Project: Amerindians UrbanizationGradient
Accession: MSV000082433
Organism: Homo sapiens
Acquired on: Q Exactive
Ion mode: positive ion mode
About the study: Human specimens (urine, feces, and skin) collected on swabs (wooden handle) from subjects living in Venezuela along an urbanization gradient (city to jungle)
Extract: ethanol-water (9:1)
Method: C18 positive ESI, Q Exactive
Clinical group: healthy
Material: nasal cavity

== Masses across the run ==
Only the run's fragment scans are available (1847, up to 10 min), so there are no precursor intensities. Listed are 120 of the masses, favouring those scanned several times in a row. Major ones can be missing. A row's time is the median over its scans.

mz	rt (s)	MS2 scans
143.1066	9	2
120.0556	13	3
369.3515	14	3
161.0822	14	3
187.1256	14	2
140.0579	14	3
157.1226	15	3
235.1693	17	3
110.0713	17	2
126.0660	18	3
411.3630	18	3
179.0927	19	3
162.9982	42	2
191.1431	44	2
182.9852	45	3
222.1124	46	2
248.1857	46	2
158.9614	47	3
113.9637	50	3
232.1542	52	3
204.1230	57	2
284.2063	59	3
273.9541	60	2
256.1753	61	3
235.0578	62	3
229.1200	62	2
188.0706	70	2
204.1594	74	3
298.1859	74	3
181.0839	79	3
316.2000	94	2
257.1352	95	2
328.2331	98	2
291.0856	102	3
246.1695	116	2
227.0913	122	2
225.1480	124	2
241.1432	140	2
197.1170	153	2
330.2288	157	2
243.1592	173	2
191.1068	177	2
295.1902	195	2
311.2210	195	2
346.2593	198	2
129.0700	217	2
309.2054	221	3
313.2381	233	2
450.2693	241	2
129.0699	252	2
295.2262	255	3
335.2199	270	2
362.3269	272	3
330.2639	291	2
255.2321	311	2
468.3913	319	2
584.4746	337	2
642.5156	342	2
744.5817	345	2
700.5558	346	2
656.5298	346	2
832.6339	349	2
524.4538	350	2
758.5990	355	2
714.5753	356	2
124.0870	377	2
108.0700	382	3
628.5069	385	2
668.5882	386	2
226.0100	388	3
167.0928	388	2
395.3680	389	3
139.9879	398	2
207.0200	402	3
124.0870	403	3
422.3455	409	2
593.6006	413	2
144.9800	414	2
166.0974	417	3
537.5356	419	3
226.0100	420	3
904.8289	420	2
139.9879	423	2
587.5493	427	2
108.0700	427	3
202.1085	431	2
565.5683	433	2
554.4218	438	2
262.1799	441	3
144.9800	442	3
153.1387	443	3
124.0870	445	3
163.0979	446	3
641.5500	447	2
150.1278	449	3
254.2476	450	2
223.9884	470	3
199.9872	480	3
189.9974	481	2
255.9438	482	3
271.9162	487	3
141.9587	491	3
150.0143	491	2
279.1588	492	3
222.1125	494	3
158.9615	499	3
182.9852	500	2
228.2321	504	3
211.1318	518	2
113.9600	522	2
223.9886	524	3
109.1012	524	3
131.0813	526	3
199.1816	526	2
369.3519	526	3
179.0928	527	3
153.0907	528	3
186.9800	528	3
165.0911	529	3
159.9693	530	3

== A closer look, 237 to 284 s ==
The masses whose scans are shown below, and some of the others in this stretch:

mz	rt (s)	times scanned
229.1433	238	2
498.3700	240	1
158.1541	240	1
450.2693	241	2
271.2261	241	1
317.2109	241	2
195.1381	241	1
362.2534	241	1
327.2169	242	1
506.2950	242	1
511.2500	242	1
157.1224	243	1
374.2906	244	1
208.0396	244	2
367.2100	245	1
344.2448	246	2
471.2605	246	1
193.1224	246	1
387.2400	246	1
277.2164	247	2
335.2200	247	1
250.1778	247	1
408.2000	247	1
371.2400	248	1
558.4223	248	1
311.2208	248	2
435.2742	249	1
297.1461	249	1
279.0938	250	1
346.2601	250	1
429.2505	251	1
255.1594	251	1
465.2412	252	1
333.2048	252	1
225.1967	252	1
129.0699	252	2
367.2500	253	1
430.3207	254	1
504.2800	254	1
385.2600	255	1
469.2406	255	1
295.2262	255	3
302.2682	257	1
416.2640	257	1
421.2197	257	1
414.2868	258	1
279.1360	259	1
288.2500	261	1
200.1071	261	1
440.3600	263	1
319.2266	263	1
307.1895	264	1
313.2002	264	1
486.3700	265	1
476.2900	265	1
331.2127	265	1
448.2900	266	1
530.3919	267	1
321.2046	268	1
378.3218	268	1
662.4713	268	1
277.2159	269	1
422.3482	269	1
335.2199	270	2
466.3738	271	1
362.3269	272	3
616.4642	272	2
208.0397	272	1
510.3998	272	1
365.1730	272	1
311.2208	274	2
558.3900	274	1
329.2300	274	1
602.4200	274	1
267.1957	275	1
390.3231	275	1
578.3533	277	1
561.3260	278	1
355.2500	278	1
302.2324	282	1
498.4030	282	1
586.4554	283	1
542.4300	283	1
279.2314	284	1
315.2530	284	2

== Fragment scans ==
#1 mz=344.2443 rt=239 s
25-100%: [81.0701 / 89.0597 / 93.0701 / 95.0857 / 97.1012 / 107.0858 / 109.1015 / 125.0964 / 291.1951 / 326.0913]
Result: Likely formula C18H30O5 ([M+NH4]+, ion C18H34NO5+). (p = 0.92).
Assigned peaks: 291.1951 C18H27O3+ (loss of 2 H2O + NH3); 125.0964 C8H13O+; 109.1015 C8H13+; 107.0858 C8H11+; 97.1012 C7H13+; 95.0857 C7H11+; 93.0701 C7H9+; 81.0701 C6H9+

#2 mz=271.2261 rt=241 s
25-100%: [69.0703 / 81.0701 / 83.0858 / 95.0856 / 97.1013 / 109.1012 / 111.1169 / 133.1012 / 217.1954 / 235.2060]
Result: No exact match. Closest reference: 16-hydroxypalmitic acid, O=C(O)CCCCCCCCCCCCCCCO ([M+H]+ 273.2424), shifted by -2.0157 (-H2). Ion C16H31O3+, neutral C16H30O3. Suggests two fewer hydrogens (one more ring or double bond). The link is tentative.
Assigned peaks: 235.2060 C16H27O+ (loss of 2 H2O); 217.1954 C16H25+ (loss of 3 H2O); 133.1012 C10H13+; 111.1169 C8H15+ (loss of C8H16O3); 109.1012 C8H13+ (loss of C8H18O3); 97.1013 C7H13+ (loss of C9H18O3); 95.0856 C7H11+ (loss of C9H20O3); 83.0858 C6H11+ (loss of C10H20O3); 81.0701 C6H9+ (loss of C10H22O3); 69.0703 C5H9+

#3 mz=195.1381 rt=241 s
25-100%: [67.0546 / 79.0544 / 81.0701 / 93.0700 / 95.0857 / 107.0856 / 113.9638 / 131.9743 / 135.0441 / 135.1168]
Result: Composition C12H19O2+; not identified further. (p = 1.00).
Assigned peaks: 135.1168 C10H15+ (loss of C2H4O2); 107.0856 C8H11+ (loss of C4H8O2); 95.0857 C7H11+ (loss of C5H8O2); 93.0700 C7H9+ (loss of C5H10O2); 81.0701 C6H9+ (loss of C6H10O2); 79.0544 C6H7+ (loss of C6H12O2); 67.0546 C5H7+ (loss of C7H12O2)

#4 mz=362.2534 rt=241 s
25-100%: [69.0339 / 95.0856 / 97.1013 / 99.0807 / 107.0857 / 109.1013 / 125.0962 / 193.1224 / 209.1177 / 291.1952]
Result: Likely formula C18H32O6 ([M+NH4]+, ion C18H36NO6+). (p = 0.97).
Assigned peaks: 291.1952 C18H27O3+; 193.1224 C12H17O2+; 125.0962 C8H13O+; 109.1013 C8H13+; 107.0857 C8H11+; 99.0807 C6H11O+; 97.1013 C7H13+; 95.0856 C7H11+; 69.0339 C4H5O+

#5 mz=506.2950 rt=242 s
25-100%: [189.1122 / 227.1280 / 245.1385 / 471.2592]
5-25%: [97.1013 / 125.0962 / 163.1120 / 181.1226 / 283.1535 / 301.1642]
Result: Ion formula probably C24H44NO10+. (p = 0.88).
Assigned peaks: 471.2592 C24H39O9+ (loss of H2O + NH3); 301.1642 C15H25O6+; 283.1535 C15H23O5+; 245.1385 C12H21O5+; 227.1280 C12H19O4+; 189.1122 C9H17O4+; 181.1226 C11H17O2+; 163.1120 C11H15O+; 125.0962 C8H13O+; 97.1013 C7H13+

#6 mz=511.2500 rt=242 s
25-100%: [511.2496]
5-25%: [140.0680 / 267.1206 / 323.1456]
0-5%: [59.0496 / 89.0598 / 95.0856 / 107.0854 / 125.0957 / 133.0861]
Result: Ion formula probably C24H40NaO10+. This scan alone may not settle the call. (p = 0.68).
Assigned peaks: 511.2496 C24H40NaO10+ precursor; 323.1456 C15H24NaO6+ (loss of C9H16O4); 267.1206 C12H20NaO5+; 133.0861 C6H13O3+; 125.0957 C8H13O+; 107.0854 C8H11+; 95.0856 C7H11+; 89.0598 C4H9O2+; 59.0496 C3H7O+

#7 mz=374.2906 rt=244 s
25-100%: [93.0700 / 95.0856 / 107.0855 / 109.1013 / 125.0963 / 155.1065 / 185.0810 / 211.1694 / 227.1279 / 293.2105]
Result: Likely formula C20H36O5 ([M+NH4]+, ion C20H40NO5+). This scan alone may not settle the call. (p = 0.74).
Assigned peaks: 293.2105 C18H29O3+; 211.1694 C13H23O2+ (loss of C7H17NO3); 185.0810 C9H13O4+; 155.1065 C9H15O2+; 125.0963 C8H13O+; 109.1013 C8H13+; 107.0855 C8H11+; 95.0856 C7H11+; 93.0700 C7H9+

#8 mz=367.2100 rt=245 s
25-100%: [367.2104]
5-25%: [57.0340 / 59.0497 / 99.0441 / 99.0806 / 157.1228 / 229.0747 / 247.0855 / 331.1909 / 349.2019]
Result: Elutes with scan 4, and the two masses fit one molecule, C18H32O6, as [M+NH4]+ there and [M+Na]+ here. Without that clue: Composition C20H31O6+; not identified further. This scan alone may not settle the call. (p = 0.91).
Assigned peaks: 367.2104 C20H31O6+ precursor; 349.2019 C20H29O5+ (loss of H2O); 331.1909 C20H27O4+ (loss of 2 H2O); 157.1228 C9H17O2+; 99.0806 C6H11O+; 99.0441 C5H7O2+; 59.0497 C3H7O+; 57.0340 C3H5O+

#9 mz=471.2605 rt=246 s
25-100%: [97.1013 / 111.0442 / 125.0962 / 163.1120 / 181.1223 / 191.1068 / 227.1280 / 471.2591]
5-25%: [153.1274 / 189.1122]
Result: Ion formula probably C24H39O9+. (p = 0.88).
Assigned peaks: 471.2591 C24H39O9+ precursor; 227.1280 C12H19O4+; 191.1068 C12H15O2+; 189.1122 C9H17O4+; 181.1223 C11H17O2+; 163.1120 C11H15O+; 153.1274 C10H17O+; 125.0962 C8H13O+; 111.0442 C6H7O2+; 97.1013 C7H13+

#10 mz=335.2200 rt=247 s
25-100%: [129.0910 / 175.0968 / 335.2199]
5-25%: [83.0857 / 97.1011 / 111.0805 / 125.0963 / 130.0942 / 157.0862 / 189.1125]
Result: Ion formula probably C20H31O4+. (p = 0.64).
Assigned peaks: 335.2199 C20H31O4+ precursor; 189.1125 C9H17O4+ (loss of C11H14); 175.0968 C8H15O4+ (loss of C12H16); 157.0862 C8H13O3+ (loss of C12H18O); 129.0910 C7H13O2+; 125.0963 C8H13O+; 111.0805 C7H11O+; 97.1011 C7H13+; 83.0857 C6H11+

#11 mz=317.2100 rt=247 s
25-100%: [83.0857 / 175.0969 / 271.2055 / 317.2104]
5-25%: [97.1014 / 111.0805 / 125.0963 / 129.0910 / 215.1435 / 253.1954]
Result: Ion formula probably C20H29O3+. (p = 0.80).
Assigned peaks: 317.2104 C20H29O3+ precursor; 271.2055 C19H27O+ (loss of CH2O2); 253.1954 C19H25+ (loss of CH2O2 + H2O); 215.1435 C15H19O+ (loss of C5H10O2); 129.0910 C7H13O2+ (loss of C13H16O); 125.0963 C8H13O+ (loss of C12H16O2); 111.0805 C7H11O+; 97.1014 C7H13+; 83.0857 C6H11+

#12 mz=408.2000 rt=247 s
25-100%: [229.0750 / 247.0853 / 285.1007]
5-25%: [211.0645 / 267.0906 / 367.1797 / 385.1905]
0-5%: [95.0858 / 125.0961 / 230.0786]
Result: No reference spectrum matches. Formula candidates: C16H35NNaO7S+ 0.74. If right, neutral C16H35NO7S, [M+Na]+. Assuming C16H35NNaO7S+: assigned ions: 367.1797 C16H31O7S+, 285.1007 C10H21O7S+, 267.0906 C10H19O6S+, 229.0750 C7H17O6S+, 211.0645 C7H15O5S+, 125.0961 C8H13O+.

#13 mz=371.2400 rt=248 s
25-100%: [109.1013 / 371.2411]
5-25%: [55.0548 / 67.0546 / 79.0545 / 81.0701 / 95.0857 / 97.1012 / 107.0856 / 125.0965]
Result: Likely formula C18H36O6 ([M+Na]+, ion C18H36NaO6+). Another ion of the same compound would help confirm this. (p = 0.86).
Assigned peaks: 371.2411 C18H36NaO6+ precursor; 125.0965 C8H13O+; 109.1013 C8H13+; 107.0856 C8H11+; 97.1012 C7H13+; 95.0857 C7H11+; 81.0701 C6H9+; 79.0545 C6H7+; 67.0546 C5H7+; 55.0548 C4H7+

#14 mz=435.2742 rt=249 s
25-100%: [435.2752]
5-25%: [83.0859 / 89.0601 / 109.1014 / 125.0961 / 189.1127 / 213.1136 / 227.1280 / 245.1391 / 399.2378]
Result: Ion formula probably C23H40NaO6+. Another ion of the same compound would help confirm this. (p = 0.50).
Assigned peaks: 435.2752 C23H40NaO6+ precursor; 245.1391 C12H21O5+ (loss of C11H19NaO); 227.1280 C12H19O4+; 213.1136 C11H17O4+; 189.1127 C9H17O4+; 125.0961 C8H13O+; 109.1014 C8H13+; 83.0859 C6H11+

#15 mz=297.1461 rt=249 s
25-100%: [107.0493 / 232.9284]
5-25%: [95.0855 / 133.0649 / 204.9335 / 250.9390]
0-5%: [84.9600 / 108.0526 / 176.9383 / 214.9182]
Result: Ion formula probably C17H22NaO3+. Another ion of the same compound would help confirm this. (p = 0.50).
Assigned peaks: 133.0649 C9H9O+ (loss of C8H13NaO2); 107.0493 C7H7O+ (loss of C10H15NaO2); 95.0855 C7H11+

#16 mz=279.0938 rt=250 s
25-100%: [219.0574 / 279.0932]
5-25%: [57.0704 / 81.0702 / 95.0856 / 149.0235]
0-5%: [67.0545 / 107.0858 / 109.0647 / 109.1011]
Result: Ion formula probably C18H16OP+.

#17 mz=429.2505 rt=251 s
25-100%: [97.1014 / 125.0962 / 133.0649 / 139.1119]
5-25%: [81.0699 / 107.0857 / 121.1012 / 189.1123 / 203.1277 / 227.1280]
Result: Ion formula probably C22H37O8+. This scan alone may not settle the call. (p = 0.89).
Assigned peaks: 227.1280 C12H19O4+; 203.1277 C10H19O4+; 189.1123 C9H17O4+; 139.1119 C9H15O+; 133.0649 C9H9O+; 125.0962 C8H13O+; 121.1012 C9H13+; 107.0857 C8H11+; 97.1014 C7H13+; 81.0699 C6H9+

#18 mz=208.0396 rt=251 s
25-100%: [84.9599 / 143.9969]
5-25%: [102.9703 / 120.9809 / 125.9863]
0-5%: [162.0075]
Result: Reads as calcium adduct ion (CaC7H10N3O2+). (p = 0.80)

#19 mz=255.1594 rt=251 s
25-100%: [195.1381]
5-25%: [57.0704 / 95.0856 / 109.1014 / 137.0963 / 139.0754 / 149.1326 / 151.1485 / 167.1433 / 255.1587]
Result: Likely formula C14H22O4 ([M+H]+, ion C14H23O4+). (p = 0.89).
Assigned peaks: 255.1587 C14H23O4+ precursor; 195.1381 C12H19O2+ (loss of C2H4O2); 167.1433 C11H19O+ (loss of C3H4O3); 151.1485 C11H19+ (loss of C3H4O4); 149.1326 C11H17+ (loss of C3H6O4); 139.0754 C8H11O2+ (loss of C6H12O2); 137.0963 C9H13O+ (loss of C5H10O3); 109.1014 C8H13+ (loss of C6H10O4); 95.0856 C7H11+ (loss of C7H12O4); 57.0704 C4H9+ (loss of C10H14O4)

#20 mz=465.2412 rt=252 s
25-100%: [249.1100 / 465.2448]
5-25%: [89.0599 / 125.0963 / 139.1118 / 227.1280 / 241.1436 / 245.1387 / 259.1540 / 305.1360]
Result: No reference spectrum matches. Formula: undetermined. Fragments with one fitting formula: 89.0599 C4H9O2+.

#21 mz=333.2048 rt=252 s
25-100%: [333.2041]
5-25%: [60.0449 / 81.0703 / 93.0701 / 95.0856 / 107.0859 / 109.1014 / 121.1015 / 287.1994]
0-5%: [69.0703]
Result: Ion formula probably C20H29O4+. This scan alone may not settle the call. (p = 0.88).
Assigned peaks: 333.2041 C20H29O4+ precursor; 287.1994 C19H27O2+ (loss of CH2O2); 121.1015 C9H13+; 109.1014 C8H13+; 107.0859 C8H11+; 95.0856 C7H11+; 93.0701 C7H9+; 81.0703 C6H9+; 69.0703 C5H9+

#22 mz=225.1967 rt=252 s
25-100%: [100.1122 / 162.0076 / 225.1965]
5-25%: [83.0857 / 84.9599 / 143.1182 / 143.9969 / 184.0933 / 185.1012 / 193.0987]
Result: Tentatively Dicyclohexylurea, O=C(NC1CCCCC1)NC1CCCCC1 or a related isomer (C13H24N2O, [M+H]+).

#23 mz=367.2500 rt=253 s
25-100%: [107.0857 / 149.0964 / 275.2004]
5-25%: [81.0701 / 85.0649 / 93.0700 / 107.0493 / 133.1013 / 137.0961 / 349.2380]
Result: Tentatively the lipid MG 18:4;O (C21H34O5, [M+H]+). (p = 0.68).
Assigned peaks: 349.2380 C21H33O4+ (loss of H2O); 275.2004 C18H27O2+ (loss of C3H8O3); 149.0964 C10H13O+; 137.0961 C9H13O+; 133.1013 C10H13+; 107.0857 C8H11+; 107.0493 C7H7O+; 93.0700 C7H9+; 85.0649 C5H9O+; 81.0701 C6H9+

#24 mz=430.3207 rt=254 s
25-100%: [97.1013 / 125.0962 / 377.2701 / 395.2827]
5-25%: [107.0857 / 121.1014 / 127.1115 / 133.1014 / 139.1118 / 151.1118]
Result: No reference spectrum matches. Formula: undetermined. Losses from the precursor: H2O + NH3 to 395.2827. Fragments with one fitting formula: 133.1014 C10H13+, 121.1014 C9H13+, 107.0857 C8H11+, 97.1013 C7H13+.

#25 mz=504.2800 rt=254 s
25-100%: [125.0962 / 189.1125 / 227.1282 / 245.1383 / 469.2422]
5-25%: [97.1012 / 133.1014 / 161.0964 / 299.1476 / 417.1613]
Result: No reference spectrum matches. Formula candidates: C24H42NO10+ 0.47. Losses from the precursor: H2O + NH3 to 469.2422. Fragments with one fitting formula: 133.1014 C10H13+, 97.1012 C7H13+.

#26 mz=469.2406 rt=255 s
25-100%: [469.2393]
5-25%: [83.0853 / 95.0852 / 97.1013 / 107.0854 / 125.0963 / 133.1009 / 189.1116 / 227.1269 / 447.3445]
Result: Ion formula probably C22H38NaO9+.
Assigned peaks: 469.2393 C22H38NaO9+ precursor; 189.1116 C9H17O4+; 133.1009 C10H13+; 125.0963 C8H13O+; 107.0854 C8H11+; 97.1013 C7H13+; 95.0852 C7H11+; 83.0853 C6H11+

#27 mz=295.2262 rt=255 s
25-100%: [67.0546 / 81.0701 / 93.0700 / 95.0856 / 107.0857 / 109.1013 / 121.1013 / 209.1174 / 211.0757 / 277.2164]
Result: Likely formula C18H30O3 ([M+H]+, ion C18H31O3+). (p = 0.94).
Assigned peaks: 277.2164 C18H29O2+ (loss of H2O); 209.1174 C12H17O3+ (loss of C6H14); 121.1013 C9H13+ (loss of C9H18O3); 109.1013 C8H13+ (loss of C10H18O3); 107.0857 C8H11+ (loss of C10H20O3); 95.0856 C7H11+; 93.0700 C7H9+; 81.0701 C6H9+; 67.0546 C5H7+

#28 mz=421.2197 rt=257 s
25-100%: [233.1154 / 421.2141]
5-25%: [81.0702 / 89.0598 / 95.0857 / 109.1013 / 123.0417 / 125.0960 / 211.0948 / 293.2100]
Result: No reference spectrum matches. Formula candidates: C21H34NaO7+ 0.12. Fragments with one fitting formula: 109.1013 C8H13+, 95.0857 C7H11+, 89.0598 C4H9O2+, 81.0702 C6H9+.

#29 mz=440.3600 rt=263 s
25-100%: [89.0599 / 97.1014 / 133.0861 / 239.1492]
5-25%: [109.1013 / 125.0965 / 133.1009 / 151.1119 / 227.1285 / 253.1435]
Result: Likely formula C22H46O7 ([M+NH4]+, ion C22H50NO7+). (p = 0.95).
Assigned peaks: 239.1492 C10H23O6+; 227.1285 C12H19O4+; 151.1119 C10H15O+; 133.1009 C10H13+; 133.0861 C6H13O3+; 125.0965 C8H13O+; 109.1013 C8H13+; 97.1014 C7H13+; 89.0599 C4H9O2+

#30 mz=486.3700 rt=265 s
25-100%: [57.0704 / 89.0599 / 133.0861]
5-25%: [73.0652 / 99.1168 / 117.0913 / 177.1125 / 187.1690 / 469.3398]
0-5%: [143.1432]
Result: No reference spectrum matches. Formula: undetermined. Fragments with one fitting formula: 99.1168 C7H15+, 89.0599 C4H9O2+, 73.0652 C4H9O+, 57.0704 C4H9+.

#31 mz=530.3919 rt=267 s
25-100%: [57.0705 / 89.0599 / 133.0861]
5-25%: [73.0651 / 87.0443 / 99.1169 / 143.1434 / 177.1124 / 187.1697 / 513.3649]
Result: [M+NH4]+ of C25H52O10; best candidate, uncertain: CCCCCCCOCCOCCOCCOCCOCCOCCOCCOCCOCCO. (p = 0.63).
Possible structures for C25H52O10 [M+NH4]+ (probability): CCCCCCCOCCOCCOCCOCCOCCOCCOCCOCCOCCO (0.63); other (0.37)
Assigned peaks: 513.3649 C25H53O10+ (loss of NH3); 187.1697 C11H23O2+; 177.1124 C8H17O4+; 143.1434 C9H19O+; 133.0861 C6H13O3+; 99.1169 C7H15+; 89.0599 C4H9O2+; 87.0443 C4H7O2+; 73.0651 C4H9O+; 57.0705 C4H9+

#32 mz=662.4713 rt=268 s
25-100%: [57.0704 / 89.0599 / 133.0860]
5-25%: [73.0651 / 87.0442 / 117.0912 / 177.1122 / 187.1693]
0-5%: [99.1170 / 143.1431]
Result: Likely formula C31H64O13 ([M+NH4]+, ion C31H68NO13+). (p = 0.71).
Possible structures for C31H64O13 [M+NH4]+ (probability): CCCCCCCOCCOCCOCCOCCOCCOCCOCCOCCOCCOCCOCCOCCO (0.19); CC(CO)OCC(C)OCC(C)OCC(C)OCC(C)OCC(C)OCC(C)OCCOCCOCCOCCOCCO (in silico) (0.07); other (0.74)
Assigned peaks: 187.1693 C11H23O2+; 177.1122 C8H17O4+; 143.1431 C9H19O+; 133.0860 C6H13O3+; 117.0912 C6H13O2+; 99.1170 C7H15+; 89.0599 C4H9O2+; 87.0442 C4H7O2+; 73.0651 C4H9O+; 57.0704 C4H9+

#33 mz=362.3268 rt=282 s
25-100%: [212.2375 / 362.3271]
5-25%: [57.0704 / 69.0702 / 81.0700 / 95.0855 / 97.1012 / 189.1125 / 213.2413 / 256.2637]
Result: Likely formula C20H43NO4 ([M+H]+, ion C20H44NO4+). This scan alone may not settle the call. (p = 0.78).
Possible structures for C20H43NO4 [M+H]+ (probability): CCCCCCCCCCCCN(CCOCCO)CCOCCO (0.45); other (0.55)
Assigned peaks: 362.3271 C20H44NO4+ precursor; 256.2637 C16H34NO+ (loss of C4H10O3); 212.2375 C14H30N+ (loss of C6H14O4); 189.1125 C9H17O4+; 97.1012 C7H13+; 95.0855 C7H11+; 81.0700 C6H9+; 69.0702 C5H9+; 57.0704 C4H9+

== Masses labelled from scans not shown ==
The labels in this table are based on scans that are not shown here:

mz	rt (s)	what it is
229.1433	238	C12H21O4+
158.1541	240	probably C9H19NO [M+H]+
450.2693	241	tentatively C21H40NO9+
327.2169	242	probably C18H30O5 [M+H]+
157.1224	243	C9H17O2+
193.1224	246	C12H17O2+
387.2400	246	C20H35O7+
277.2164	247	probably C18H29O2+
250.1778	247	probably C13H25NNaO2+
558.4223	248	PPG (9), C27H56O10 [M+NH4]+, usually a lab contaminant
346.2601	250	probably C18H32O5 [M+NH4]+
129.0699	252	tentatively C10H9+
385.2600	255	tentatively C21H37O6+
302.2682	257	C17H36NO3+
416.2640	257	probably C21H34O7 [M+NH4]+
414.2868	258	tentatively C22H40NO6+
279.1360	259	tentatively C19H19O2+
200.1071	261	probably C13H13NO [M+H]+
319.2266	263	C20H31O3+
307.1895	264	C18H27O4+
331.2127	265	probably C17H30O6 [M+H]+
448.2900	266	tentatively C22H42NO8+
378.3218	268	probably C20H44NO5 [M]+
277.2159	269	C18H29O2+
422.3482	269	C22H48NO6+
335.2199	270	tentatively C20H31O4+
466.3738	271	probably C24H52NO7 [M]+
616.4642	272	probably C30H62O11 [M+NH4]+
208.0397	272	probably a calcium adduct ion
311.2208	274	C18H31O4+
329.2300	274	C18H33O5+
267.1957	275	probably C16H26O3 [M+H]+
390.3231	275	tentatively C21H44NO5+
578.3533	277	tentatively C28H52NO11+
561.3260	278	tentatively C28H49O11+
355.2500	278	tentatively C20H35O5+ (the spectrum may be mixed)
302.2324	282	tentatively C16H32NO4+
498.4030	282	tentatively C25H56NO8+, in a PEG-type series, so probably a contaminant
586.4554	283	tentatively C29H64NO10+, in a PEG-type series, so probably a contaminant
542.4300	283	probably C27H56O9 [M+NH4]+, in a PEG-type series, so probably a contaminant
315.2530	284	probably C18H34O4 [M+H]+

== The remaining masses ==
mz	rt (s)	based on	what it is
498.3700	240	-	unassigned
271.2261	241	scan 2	probably C16H30O3 [M+H]+
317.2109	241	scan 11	tentatively C20H29O3+
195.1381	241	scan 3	C12H19O2+
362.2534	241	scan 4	probably C18H32O6 [M+NH4]+
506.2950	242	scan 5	tentatively C24H44NO10+
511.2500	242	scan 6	tentatively C24H40NaO10+
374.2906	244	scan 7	probably C20H36O5 [M+NH4]+
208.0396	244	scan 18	probably a calcium adduct ion
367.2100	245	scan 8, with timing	probably C20H31O6+, though it may just be [M+Na]+ of the molecule that gives 362.2534 (C18H32O6)
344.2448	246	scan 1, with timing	probably [M+NH4]+ of the molecule that gives 327.2169 (C18H30O5)
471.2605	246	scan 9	tentatively C24H39O9+
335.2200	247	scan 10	tentatively C20H31O4+
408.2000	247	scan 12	unassigned
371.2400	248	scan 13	probably C18H36O6 [M+Na]+
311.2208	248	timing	probably [M+H-H2O]+ of the molecule that gives 346.2601 (C18H32O5)
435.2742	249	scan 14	tentatively C23H40NaO6+
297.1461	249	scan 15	tentatively C17H22NaO3+
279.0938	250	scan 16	tentatively C18H16OP+
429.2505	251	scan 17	tentatively C22H37O8+
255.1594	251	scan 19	probably C14H22O4 [M+H]+
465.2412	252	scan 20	unassigned
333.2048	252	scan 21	tentatively C20H29O4+
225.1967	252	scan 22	tentatively Dicyclohexylurea or an isomer, C13H24N2O [M+H]+, usually a lab contaminant
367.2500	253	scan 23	tentatively MG 18:4;O, C21H34O5 [M+H]+
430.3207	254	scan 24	unassigned
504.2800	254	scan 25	unassigned
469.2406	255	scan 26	tentatively C22H38NaO9+
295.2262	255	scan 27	probably C18H30O3 [M+H]+
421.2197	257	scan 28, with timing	probably [M+Na]+ of the molecule that gives 416.2640 (C21H34O7)
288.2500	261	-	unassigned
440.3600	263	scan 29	probably C22H46O7 [M+NH4]+
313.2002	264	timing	probably [M+H-H2O]+ of the molecule that gives 331.2127 (C17H30O6)
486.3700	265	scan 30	unassigned
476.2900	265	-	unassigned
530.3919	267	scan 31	tentatively CCCCCCCOCCOCCOCCOCCOCCOCCOCCOCCOCCO, C25H52O10 [M+NH4]+, usually a lab contaminant
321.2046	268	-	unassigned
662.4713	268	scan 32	probably C31H64O13 [M+NH4]+
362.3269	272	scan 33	probably C20H43NO4 [M+H]+
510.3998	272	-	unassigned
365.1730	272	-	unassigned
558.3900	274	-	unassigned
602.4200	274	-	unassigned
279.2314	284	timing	probably [M+H-2H2O]+ of the molecule that gives 315.2530 (C18H34O4)

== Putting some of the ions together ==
- At 242 s, 2 masses probably come from one molecule, C18H30O5: 327.2169 [M+H]+ and 344.2448 [M+NH4]+.
- At 250 s, 2 masses probably come from one molecule, C18H32O5: 346.2601 [M+NH4]+ and 311.2208 [M+H-H2O]+.
- At 257 s, 2 masses probably come from one molecule, C21H34O7: 416.2640 [M+NH4]+ and 421.2197 [M+Na]+.
- At 265 s, 2 masses probably come from one molecule, C17H30O6: 331.2127 [M+H]+ and 313.2002 [M+H-H2O]+.
- At 284 s, 2 masses probably come from one molecule, C18H34O4: 315.2530 [M+H]+ and 279.2314 [M+H-2H2O]+.